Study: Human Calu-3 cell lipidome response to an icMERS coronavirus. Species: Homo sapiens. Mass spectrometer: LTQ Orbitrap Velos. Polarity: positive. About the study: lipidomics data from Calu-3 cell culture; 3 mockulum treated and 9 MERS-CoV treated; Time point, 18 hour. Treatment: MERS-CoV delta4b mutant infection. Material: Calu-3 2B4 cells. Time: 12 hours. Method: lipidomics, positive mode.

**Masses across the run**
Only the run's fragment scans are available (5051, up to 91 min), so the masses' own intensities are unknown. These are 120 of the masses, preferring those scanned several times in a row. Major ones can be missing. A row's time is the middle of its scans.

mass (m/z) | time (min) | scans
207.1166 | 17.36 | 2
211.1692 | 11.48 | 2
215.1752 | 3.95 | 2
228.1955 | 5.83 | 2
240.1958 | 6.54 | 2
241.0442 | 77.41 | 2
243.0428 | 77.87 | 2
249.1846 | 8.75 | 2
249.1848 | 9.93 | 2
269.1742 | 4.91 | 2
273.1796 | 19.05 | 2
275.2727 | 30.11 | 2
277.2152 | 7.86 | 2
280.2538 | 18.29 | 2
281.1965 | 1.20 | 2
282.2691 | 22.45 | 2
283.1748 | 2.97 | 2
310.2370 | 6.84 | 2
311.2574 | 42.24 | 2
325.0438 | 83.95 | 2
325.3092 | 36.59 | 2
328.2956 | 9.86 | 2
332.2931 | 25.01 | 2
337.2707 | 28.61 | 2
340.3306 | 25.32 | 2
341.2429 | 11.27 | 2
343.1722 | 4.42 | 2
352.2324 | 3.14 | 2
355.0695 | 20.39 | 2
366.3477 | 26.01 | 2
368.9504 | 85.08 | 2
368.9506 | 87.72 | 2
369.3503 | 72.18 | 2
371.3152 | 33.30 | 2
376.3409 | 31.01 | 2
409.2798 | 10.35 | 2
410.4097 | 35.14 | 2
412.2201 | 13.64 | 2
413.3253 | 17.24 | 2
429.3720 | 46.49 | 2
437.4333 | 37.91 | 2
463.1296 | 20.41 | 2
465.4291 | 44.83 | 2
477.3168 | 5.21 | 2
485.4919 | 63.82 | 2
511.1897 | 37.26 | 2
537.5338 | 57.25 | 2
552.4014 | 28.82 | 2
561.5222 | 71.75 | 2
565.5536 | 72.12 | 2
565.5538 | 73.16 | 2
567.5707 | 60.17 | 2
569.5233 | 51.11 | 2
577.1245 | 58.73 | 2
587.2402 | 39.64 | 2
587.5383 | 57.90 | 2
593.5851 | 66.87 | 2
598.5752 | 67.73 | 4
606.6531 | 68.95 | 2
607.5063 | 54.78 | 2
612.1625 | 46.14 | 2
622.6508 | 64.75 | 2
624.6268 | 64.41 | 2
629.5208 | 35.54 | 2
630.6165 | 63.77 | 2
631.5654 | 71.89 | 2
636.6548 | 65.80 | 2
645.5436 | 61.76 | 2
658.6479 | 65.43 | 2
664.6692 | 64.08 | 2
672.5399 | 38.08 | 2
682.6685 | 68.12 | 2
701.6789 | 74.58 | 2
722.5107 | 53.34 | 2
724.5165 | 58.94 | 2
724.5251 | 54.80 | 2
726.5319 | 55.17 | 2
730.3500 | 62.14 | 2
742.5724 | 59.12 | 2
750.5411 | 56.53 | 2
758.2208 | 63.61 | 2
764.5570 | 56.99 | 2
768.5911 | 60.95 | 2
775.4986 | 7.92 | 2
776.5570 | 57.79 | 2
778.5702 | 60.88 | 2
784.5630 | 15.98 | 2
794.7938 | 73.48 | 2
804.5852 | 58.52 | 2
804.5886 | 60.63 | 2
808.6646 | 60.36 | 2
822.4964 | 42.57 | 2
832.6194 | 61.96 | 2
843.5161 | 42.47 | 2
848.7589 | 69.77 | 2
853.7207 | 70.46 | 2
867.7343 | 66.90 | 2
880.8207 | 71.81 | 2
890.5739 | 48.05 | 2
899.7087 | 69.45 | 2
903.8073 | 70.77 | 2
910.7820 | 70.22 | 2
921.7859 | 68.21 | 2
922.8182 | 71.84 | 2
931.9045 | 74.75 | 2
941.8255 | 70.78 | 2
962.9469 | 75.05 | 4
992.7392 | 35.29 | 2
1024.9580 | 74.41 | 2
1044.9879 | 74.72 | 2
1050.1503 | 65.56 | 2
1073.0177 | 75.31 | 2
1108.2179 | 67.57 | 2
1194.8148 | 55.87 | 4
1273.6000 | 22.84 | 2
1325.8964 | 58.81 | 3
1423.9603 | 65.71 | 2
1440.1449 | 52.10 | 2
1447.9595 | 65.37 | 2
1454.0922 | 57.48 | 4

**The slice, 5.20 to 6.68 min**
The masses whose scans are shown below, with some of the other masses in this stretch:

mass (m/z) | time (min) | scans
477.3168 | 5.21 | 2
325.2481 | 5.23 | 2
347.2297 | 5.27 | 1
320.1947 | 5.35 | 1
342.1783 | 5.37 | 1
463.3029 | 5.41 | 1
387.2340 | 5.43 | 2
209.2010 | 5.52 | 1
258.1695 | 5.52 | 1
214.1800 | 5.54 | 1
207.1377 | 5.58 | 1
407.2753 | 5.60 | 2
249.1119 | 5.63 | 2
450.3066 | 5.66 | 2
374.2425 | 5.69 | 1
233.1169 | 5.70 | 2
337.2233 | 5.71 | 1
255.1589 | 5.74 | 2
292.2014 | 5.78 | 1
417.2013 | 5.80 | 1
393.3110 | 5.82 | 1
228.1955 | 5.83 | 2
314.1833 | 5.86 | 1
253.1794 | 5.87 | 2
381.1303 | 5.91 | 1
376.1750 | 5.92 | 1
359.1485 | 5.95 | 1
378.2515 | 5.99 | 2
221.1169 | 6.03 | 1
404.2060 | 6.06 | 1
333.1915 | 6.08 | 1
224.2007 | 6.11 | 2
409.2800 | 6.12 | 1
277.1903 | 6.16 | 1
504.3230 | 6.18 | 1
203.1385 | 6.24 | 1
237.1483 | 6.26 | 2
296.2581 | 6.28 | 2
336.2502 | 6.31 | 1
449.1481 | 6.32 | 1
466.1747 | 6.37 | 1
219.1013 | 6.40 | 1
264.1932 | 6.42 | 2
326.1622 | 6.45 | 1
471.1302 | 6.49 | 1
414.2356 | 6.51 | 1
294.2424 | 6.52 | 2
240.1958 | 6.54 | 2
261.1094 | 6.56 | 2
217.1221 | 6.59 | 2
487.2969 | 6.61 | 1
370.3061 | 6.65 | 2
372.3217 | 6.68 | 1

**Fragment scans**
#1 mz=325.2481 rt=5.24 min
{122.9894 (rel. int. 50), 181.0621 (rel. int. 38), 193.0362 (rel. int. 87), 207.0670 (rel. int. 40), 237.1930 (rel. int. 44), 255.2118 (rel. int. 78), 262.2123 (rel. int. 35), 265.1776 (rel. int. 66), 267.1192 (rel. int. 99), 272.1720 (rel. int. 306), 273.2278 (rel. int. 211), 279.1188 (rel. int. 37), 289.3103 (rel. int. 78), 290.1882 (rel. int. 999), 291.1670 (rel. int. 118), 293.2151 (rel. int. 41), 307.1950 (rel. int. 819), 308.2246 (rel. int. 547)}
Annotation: Tentative composition C18H33N2O3+. This scan alone may not settle the call. Some main peaks are unassigned, so the spectrum may be mixed.

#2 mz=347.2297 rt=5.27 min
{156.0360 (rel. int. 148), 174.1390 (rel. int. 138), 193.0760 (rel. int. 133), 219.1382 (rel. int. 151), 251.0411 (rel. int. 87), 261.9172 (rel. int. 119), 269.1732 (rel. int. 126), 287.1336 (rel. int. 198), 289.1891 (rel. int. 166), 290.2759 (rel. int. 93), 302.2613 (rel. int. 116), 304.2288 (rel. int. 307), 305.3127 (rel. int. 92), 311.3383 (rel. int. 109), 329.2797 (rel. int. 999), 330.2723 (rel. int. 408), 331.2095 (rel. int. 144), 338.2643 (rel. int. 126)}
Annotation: Tentative composition C18H32N2NaO3+. Another ion of the same compound would help confirm this. Some main peaks are unassigned, so the spectrum may be mixed.

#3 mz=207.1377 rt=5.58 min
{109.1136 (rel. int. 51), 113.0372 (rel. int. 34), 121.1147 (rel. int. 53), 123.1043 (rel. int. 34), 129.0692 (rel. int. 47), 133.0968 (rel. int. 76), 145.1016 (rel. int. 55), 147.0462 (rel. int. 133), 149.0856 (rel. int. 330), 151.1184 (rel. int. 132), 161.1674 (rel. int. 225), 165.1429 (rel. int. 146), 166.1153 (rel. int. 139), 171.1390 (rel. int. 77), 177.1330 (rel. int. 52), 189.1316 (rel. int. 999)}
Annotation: Tentative composition C13H19O2+. Some main peaks are unassigned, so the spectrum may be mixed.

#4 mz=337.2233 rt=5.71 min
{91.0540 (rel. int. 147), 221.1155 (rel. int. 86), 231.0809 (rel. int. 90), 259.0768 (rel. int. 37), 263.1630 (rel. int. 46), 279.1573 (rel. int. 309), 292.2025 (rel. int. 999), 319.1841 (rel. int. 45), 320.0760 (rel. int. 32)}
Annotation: Precursor loses CH3NO to 292.2025. Small ions: 91.0540 C7H7+.

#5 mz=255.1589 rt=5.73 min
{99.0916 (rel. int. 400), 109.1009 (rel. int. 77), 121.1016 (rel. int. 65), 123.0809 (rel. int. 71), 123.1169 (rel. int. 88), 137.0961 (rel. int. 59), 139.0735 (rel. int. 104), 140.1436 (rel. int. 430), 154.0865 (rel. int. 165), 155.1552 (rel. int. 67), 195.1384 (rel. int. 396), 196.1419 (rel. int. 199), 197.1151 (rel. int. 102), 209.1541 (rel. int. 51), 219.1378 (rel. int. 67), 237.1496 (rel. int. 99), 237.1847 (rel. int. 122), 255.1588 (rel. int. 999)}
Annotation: Tentative composition C14H23O4+. This scan alone may not settle the call.

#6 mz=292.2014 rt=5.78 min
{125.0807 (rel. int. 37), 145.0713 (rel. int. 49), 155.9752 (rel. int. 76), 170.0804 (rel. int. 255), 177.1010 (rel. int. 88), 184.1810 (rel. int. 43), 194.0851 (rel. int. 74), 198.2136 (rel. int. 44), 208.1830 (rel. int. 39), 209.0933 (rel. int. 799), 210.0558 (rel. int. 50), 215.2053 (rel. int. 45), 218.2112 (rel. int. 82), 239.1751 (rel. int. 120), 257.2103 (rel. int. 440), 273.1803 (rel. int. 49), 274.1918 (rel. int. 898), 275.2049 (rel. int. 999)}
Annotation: Tentative composition C16H26N3O2+. This scan alone may not settle the call. Some main peaks are unassigned, so the spectrum may be mixed.

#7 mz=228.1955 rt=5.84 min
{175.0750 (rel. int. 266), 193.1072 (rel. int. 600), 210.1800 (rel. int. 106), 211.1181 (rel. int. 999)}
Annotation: Tentative composition C13H26NO2+. This scan alone may not settle the call. Some main peaks are unassigned, so the spectrum may be mixed.

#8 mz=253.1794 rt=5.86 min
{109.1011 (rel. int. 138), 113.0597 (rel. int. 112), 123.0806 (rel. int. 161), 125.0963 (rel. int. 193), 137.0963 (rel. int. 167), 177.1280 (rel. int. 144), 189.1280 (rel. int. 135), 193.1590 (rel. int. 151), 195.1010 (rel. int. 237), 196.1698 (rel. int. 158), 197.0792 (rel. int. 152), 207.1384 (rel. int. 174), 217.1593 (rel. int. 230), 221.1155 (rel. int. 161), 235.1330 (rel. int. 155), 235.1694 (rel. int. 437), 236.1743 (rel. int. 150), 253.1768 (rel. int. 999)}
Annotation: Precursor loses H2O to 235.1694, 2 H2O to 217.1593, C2H6O to 207.1384, C2H4O2 to 193.1590. Small ions: 137.0963 C9H13O+, 125.0963 C8H13O+, 123.0806 C8H11O+, 113.0597 C6H9O2+, 109.1011 C8H13+.

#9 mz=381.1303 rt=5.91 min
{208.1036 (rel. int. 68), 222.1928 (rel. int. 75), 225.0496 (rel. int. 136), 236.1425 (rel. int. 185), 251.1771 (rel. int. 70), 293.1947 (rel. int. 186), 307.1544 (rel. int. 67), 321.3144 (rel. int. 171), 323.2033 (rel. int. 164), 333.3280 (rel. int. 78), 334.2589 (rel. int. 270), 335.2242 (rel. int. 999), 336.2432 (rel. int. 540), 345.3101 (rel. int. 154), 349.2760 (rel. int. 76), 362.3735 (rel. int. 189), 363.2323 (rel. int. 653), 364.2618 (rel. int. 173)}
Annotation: Tentative composition C20H22NaO6+. This scan alone may not settle the call. Some main peaks are unassigned, so the spectrum may be mixed.

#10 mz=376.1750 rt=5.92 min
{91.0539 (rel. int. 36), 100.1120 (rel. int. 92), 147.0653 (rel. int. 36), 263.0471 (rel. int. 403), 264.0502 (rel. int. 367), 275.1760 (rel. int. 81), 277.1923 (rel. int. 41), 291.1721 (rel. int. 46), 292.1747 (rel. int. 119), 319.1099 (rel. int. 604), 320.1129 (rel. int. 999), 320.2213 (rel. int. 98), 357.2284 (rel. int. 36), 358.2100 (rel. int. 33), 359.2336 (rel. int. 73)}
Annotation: Tentative composition C20H26NO6+. This scan alone may not settle the call. Estimated probability 0.80.
Annotated peaks: 264.0502 = C12H10NO6+ | 320.1129 = C16H18NO6+ loss of C4H8

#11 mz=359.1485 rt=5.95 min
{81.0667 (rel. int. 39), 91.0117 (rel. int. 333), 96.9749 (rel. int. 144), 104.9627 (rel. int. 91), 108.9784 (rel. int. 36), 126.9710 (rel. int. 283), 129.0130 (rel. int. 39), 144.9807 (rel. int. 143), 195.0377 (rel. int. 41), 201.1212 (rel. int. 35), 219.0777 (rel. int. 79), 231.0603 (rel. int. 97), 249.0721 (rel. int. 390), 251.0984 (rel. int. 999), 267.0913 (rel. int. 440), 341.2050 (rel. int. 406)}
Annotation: Tentative composition C20H23O6+. This scan alone may not settle the call. Some main peaks are unassigned, so the spectrum may be mixed.

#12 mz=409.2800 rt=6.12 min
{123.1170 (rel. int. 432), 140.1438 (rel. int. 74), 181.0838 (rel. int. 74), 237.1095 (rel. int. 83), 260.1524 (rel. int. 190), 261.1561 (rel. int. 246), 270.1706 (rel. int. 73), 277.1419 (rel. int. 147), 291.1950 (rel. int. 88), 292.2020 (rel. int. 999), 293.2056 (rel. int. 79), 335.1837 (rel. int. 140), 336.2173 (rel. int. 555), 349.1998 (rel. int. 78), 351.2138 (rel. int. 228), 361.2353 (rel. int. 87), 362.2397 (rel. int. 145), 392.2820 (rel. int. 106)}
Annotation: Tentative composition C21H37N4O4+. Another ion of the same compound would help confirm this. Estimated probability 0.51.
Annotated peaks: 123.1170 = C9H15+ | 140.1438 = C9H18N+ | 260.1524 = C15H20N2O2+• | 261.1561 = C10H21N4O4+ | 270.1706 = C14H24NO4+ | 277.1419 = C14H19N3O3+• | 292.2020 = C16H26N3O2+ | 335.1837 = C17H25N3O4+• | 336.2173 = C19H30NO4+ loss of C2H7N3

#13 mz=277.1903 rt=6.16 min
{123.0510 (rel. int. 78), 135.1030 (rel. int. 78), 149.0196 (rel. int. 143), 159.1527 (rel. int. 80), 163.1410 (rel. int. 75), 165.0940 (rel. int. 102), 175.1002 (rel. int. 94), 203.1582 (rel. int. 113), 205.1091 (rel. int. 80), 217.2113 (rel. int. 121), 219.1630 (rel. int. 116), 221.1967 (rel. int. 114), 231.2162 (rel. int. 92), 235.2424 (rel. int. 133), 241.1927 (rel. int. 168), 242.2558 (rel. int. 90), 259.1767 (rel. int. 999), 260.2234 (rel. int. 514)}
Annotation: Tentative composition C16H25N2O2+.

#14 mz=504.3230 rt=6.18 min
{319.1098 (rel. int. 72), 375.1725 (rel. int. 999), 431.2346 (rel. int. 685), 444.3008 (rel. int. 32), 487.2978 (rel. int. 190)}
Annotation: Tentative composition C29H47NO4P+. Estimated probability 0.59.
Annotated peaks: 319.1098 = C17H20O4P+ | 375.1725 = C21H28O4P+ | 431.2346 = C25H36O4P+ loss of C4H11N | 487.2978 = C29H44O4P+ loss of NH3
Possible structures for C29H43O4P [M+NH4]+ (probability): CC(C)(C)c1cc2c(c(C(C)(C)C)c1)OP(=O)(O)Oc1c(cc(C(C)(C)C)cc1C(C)(C)C)C2 0.47 | none of these 0.53

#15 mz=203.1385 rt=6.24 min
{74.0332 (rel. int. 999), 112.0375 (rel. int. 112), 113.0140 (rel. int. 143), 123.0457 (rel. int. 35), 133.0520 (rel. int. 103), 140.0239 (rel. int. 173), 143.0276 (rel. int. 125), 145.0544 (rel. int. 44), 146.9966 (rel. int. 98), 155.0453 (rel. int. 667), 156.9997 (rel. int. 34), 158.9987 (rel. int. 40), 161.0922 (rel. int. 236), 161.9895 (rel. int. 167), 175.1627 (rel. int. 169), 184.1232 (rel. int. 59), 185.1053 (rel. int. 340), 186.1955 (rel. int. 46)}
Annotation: Tentative composition C9H19N2O3+. This scan alone may not settle the call. Some main peaks are unassigned, so the spectrum may be mixed.

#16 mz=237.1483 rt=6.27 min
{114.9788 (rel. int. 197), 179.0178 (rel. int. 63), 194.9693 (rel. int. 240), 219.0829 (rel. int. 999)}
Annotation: Ion formula C14H21O3+; adduct and structure open. This scan alone may not settle the call. Some main peaks are unassigned, so the spectrum may be mixed.

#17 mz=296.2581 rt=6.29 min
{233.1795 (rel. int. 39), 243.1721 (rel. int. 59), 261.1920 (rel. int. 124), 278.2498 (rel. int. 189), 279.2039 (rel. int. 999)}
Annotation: Tentative composition C18H34NO2+. This scan alone may not settle the call. Some main peaks are unassigned, so the spectrum may be mixed.

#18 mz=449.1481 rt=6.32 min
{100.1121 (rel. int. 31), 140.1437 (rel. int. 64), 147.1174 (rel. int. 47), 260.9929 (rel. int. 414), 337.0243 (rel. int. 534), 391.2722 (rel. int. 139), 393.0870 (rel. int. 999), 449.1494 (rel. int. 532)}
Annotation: Tentative composition C19H31O8P2+. This scan alone may not settle the call. Estimated probability 0.71.
Annotated peaks: 147.1174 = C11H15+ | 260.9929 = C5H11O8P2+ | 337.0243 = C11H15O8P2+ | 393.0870 = C15H23O8P2+ loss of C4H8 | 449.1494 = C19H31O8P2+ precursor
Possible structures for C19H30O8P2 [M+H]+ (probability): CC(C)(C)c1ccc(OP2(=O)OCC3(COP(=O)(O)OC3)CO2)c(C(C)(C)C)c1 0.32 | none of these 0.68

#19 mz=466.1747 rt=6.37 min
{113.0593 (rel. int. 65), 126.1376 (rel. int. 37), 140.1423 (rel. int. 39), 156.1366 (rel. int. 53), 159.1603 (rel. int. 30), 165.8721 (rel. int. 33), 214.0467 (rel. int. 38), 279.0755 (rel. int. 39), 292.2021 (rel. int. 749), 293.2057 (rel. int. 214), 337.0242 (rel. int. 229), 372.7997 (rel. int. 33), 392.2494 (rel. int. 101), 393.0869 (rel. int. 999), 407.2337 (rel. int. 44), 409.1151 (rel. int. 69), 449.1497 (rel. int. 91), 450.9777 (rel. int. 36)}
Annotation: No annotation.

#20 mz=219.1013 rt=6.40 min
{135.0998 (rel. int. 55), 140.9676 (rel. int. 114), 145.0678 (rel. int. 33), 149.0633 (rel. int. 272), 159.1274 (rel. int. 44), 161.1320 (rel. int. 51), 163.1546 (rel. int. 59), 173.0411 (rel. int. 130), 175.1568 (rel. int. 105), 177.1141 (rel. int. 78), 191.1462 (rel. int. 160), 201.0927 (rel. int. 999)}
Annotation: Ion formula C13H15O3+; adduct and structure open. This scan alone may not settle the call.

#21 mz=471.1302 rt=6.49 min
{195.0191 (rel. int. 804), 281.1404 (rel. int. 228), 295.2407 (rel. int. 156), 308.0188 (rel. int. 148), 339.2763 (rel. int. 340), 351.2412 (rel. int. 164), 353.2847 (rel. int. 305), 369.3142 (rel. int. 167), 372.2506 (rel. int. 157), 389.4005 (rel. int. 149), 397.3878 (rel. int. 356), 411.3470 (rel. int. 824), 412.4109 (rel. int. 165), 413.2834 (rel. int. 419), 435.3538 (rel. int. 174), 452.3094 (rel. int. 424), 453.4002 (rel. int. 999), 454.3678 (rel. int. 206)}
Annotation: Tentative composition C19H30NaO8P2+. Another ion of the same compound would help confirm this. Some main peaks are unassigned, so the spectrum may be mixed.

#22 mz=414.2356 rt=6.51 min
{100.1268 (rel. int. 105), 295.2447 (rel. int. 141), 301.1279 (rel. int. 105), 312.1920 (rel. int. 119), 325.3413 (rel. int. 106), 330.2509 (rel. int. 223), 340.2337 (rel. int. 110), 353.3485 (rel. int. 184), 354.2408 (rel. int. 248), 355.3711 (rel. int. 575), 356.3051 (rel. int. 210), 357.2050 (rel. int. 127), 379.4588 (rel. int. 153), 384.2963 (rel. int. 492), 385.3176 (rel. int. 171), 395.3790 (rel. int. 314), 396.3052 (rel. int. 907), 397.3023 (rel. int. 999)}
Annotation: Tentative composition C21H33N3NaO4+. Another ion of the same compound would help confirm this. Some main peaks are unassigned, so the spectrum may be mixed.

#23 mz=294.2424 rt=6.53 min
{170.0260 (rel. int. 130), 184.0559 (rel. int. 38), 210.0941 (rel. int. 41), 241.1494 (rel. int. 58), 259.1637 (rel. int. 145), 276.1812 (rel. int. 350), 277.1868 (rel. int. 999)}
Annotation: Ion formula C18H32NO2+; adduct and structure open. This scan alone may not settle the call. Some main peaks are unassigned, so the spectrum may be mixed.

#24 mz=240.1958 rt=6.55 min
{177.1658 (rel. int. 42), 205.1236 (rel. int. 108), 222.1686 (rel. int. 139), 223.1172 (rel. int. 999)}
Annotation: Ion formula C14H26NO2+; adduct and structure open. This scan alone may not settle the call. Some main peaks are unassigned, so the spectrum may be mixed.

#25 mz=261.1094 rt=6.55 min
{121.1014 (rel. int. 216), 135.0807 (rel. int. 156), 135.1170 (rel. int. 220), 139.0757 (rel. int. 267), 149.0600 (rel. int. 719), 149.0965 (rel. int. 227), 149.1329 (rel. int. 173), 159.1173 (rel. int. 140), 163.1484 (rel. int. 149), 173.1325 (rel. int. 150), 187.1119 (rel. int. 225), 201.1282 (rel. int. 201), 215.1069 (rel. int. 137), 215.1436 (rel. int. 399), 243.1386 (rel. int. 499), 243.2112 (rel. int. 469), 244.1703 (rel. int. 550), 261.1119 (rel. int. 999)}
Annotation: Likely formula C13H18O4 ([M+Na]+, ion C13H18NaO4+). Another ion of the same compound would help confirm this. Estimated probability 0.71.
Annotated peaks: 121.1014 = C9H13+ | 135.0807 = C9H11O+ | 135.1170 = C10H15+ | 139.0757 = C8H11O2+ | 149.0600 = C9H9O2+ | 149.0965 = C10H13O+ | 149.1329 = C11H17+ | 159.1173 = C12H15+ | 187.1119 = C13H15O+ | 261.1119 = C13H18NaO4+ precursor

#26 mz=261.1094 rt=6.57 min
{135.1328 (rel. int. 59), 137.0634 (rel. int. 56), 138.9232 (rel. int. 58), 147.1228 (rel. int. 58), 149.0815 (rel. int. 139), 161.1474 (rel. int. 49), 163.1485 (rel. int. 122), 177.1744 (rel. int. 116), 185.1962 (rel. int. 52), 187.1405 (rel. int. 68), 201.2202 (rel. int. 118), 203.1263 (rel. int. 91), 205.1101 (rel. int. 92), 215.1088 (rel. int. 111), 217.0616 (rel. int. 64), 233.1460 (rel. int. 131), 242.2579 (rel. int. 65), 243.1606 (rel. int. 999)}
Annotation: Tentative composition C13H18NaO4+. This scan alone may not settle the call. Some main peaks are unassigned, so the spectrum may be mixed.

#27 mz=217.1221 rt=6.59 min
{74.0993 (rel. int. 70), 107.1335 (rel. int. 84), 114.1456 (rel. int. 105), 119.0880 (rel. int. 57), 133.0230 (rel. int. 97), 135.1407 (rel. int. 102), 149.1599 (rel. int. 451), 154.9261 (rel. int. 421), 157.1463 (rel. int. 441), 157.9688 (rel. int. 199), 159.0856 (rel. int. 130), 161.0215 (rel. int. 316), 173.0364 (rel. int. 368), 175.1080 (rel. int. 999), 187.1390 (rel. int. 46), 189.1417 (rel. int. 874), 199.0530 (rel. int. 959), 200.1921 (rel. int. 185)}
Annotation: Ion formula C14H17O2+; adduct and structure open. This scan alone may not settle the call. Some main peaks are unassigned, so the spectrum may be mixed.

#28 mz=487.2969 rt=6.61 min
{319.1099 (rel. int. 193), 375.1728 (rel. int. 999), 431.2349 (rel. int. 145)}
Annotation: Tentatively CC(C)(C)c1cc2c(c(C(C)(C)C)c1)OP(=O)(O)Oc1c(cc(C(C)(C)C)cc1C(C)(C)C)C2 (C29H43O4P, [M+H]+). Estimated probability 0.53. Likely class: Organic phosphoric acids and derivatives.
Annotated peaks: 319.1099 = C17H20O4P+ | 375.1728 = C21H28O4P+ | 431.2349 = C25H36O4P+ loss of C4H8
Possible structures for C29H43O4P [M+H]+ (probability): CC(C)(C)c1cc2c(c(C(C)(C)C)c1)OP(=O)(O)Oc1c(cc(C(C)(C)C)cc1C(C)(C)C)C2 0.53 | CC(C)(C)c1ccc2c(C(C)(C)C)c1Cc1c(C(C)(C)C)ccc(c1C(C)(C)C)OP(=O)(O)O2 0.04 | COP1(=O)Oc2c(cc(C(C)(C)C)cc2C(C)(C)C)-c2cc(C(C)(C)C)cc(C(C)(C)C)c2O1 0.04 | CC(C)(C)c1cc2c(c(C(C)(C)C)c1)Cc1c(cc(C(C)(C)C)cc1C(C)(C)C)OP(=O)(O)O2 0.04 | none of these 0.35

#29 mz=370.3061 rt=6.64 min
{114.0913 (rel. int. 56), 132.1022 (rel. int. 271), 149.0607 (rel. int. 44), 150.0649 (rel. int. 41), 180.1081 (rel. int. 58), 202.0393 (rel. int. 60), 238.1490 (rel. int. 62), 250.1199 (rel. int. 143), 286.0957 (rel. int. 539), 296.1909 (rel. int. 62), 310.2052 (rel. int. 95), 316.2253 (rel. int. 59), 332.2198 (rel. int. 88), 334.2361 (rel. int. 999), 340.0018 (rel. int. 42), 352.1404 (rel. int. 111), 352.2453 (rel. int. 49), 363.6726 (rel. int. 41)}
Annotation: Small ions: 132.1022 C6H14NO2+, 114.0913 C6H12NO+.

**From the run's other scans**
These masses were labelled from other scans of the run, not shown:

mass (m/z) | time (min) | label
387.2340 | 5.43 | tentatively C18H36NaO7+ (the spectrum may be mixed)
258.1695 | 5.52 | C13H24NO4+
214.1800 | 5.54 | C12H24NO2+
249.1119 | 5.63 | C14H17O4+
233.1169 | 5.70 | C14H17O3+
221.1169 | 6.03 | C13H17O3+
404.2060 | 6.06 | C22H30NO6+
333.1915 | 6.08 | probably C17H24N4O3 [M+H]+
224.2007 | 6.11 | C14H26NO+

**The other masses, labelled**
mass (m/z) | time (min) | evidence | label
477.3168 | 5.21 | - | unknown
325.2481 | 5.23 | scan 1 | tentatively C18H33N2O3+ (the spectrum may be mixed)
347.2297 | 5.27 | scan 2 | tentatively C18H32N2NaO3+ (the spectrum may be mixed)
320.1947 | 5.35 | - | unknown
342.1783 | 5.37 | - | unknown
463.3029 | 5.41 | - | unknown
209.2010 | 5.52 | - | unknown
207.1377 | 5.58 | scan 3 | tentatively C13H19O2+ (the spectrum may be mixed)
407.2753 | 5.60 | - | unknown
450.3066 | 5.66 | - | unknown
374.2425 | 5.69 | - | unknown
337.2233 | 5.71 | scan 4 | unknown
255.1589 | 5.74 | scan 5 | tentatively C14H23O4+
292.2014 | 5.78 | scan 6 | tentatively C16H26N3O2+ (the spectrum may be mixed)
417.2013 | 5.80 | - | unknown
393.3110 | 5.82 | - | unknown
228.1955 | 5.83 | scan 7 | tentatively C13H26NO2+ (the spectrum may be mixed)
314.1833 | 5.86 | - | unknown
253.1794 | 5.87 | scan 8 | unknown
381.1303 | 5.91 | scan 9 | tentatively C20H22NaO6+ (the spectrum may be mixed)
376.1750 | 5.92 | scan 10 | tentatively C20H26NO6+
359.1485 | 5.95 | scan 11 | tentatively C20H23O6+ (the spectrum may be mixed)
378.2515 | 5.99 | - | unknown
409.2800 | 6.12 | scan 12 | tentatively C21H37N4O4+
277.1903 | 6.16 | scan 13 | tentatively C16H25N2O2+
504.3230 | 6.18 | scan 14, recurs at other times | tentatively C29H47NO4P+ (perhaps background, or a peak's tail)
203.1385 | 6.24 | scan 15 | tentatively C9H19N2O3+ (the spectrum may be mixed)
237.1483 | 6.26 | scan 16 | probably C14H21O3+ (the spectrum may be mixed)
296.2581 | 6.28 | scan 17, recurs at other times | tentatively C18H34NO2+ (the spectrum may be mixed) (perhaps background, or a peak's tail)
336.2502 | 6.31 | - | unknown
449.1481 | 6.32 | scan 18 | tentatively C19H31O8P2+
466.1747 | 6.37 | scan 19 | unknown
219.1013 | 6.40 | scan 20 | probably C13H15O3+
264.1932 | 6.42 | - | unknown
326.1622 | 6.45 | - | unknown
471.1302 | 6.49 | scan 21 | tentatively C19H30NaO8P2+ (the spectrum may be mixed)
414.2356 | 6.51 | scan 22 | tentatively C21H33N3NaO4+ (the spectrum may be mixed)
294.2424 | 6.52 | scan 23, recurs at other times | probably C18H32NO2+ (the spectrum may be mixed) (perhaps background, or a peak's tail)
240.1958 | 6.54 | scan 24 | probably C14H26NO2+ (the spectrum may be mixed)
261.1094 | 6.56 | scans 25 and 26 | probably C13H18O4 [M+Na]+
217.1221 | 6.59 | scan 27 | probably C14H17O2+ (the spectrum may be mixed)
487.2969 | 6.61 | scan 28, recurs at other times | tentatively CC(C)(C)c1cc2c(c(C(C)(C)C)c1)OP(=O)(O)Oc1c(cc(C(C)(C)C)cc1C(C)(C)C)C2, C29H43O4P [M+H]+, usually a lab contaminant (perhaps background, or a peak's tail)
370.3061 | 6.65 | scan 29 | unknown
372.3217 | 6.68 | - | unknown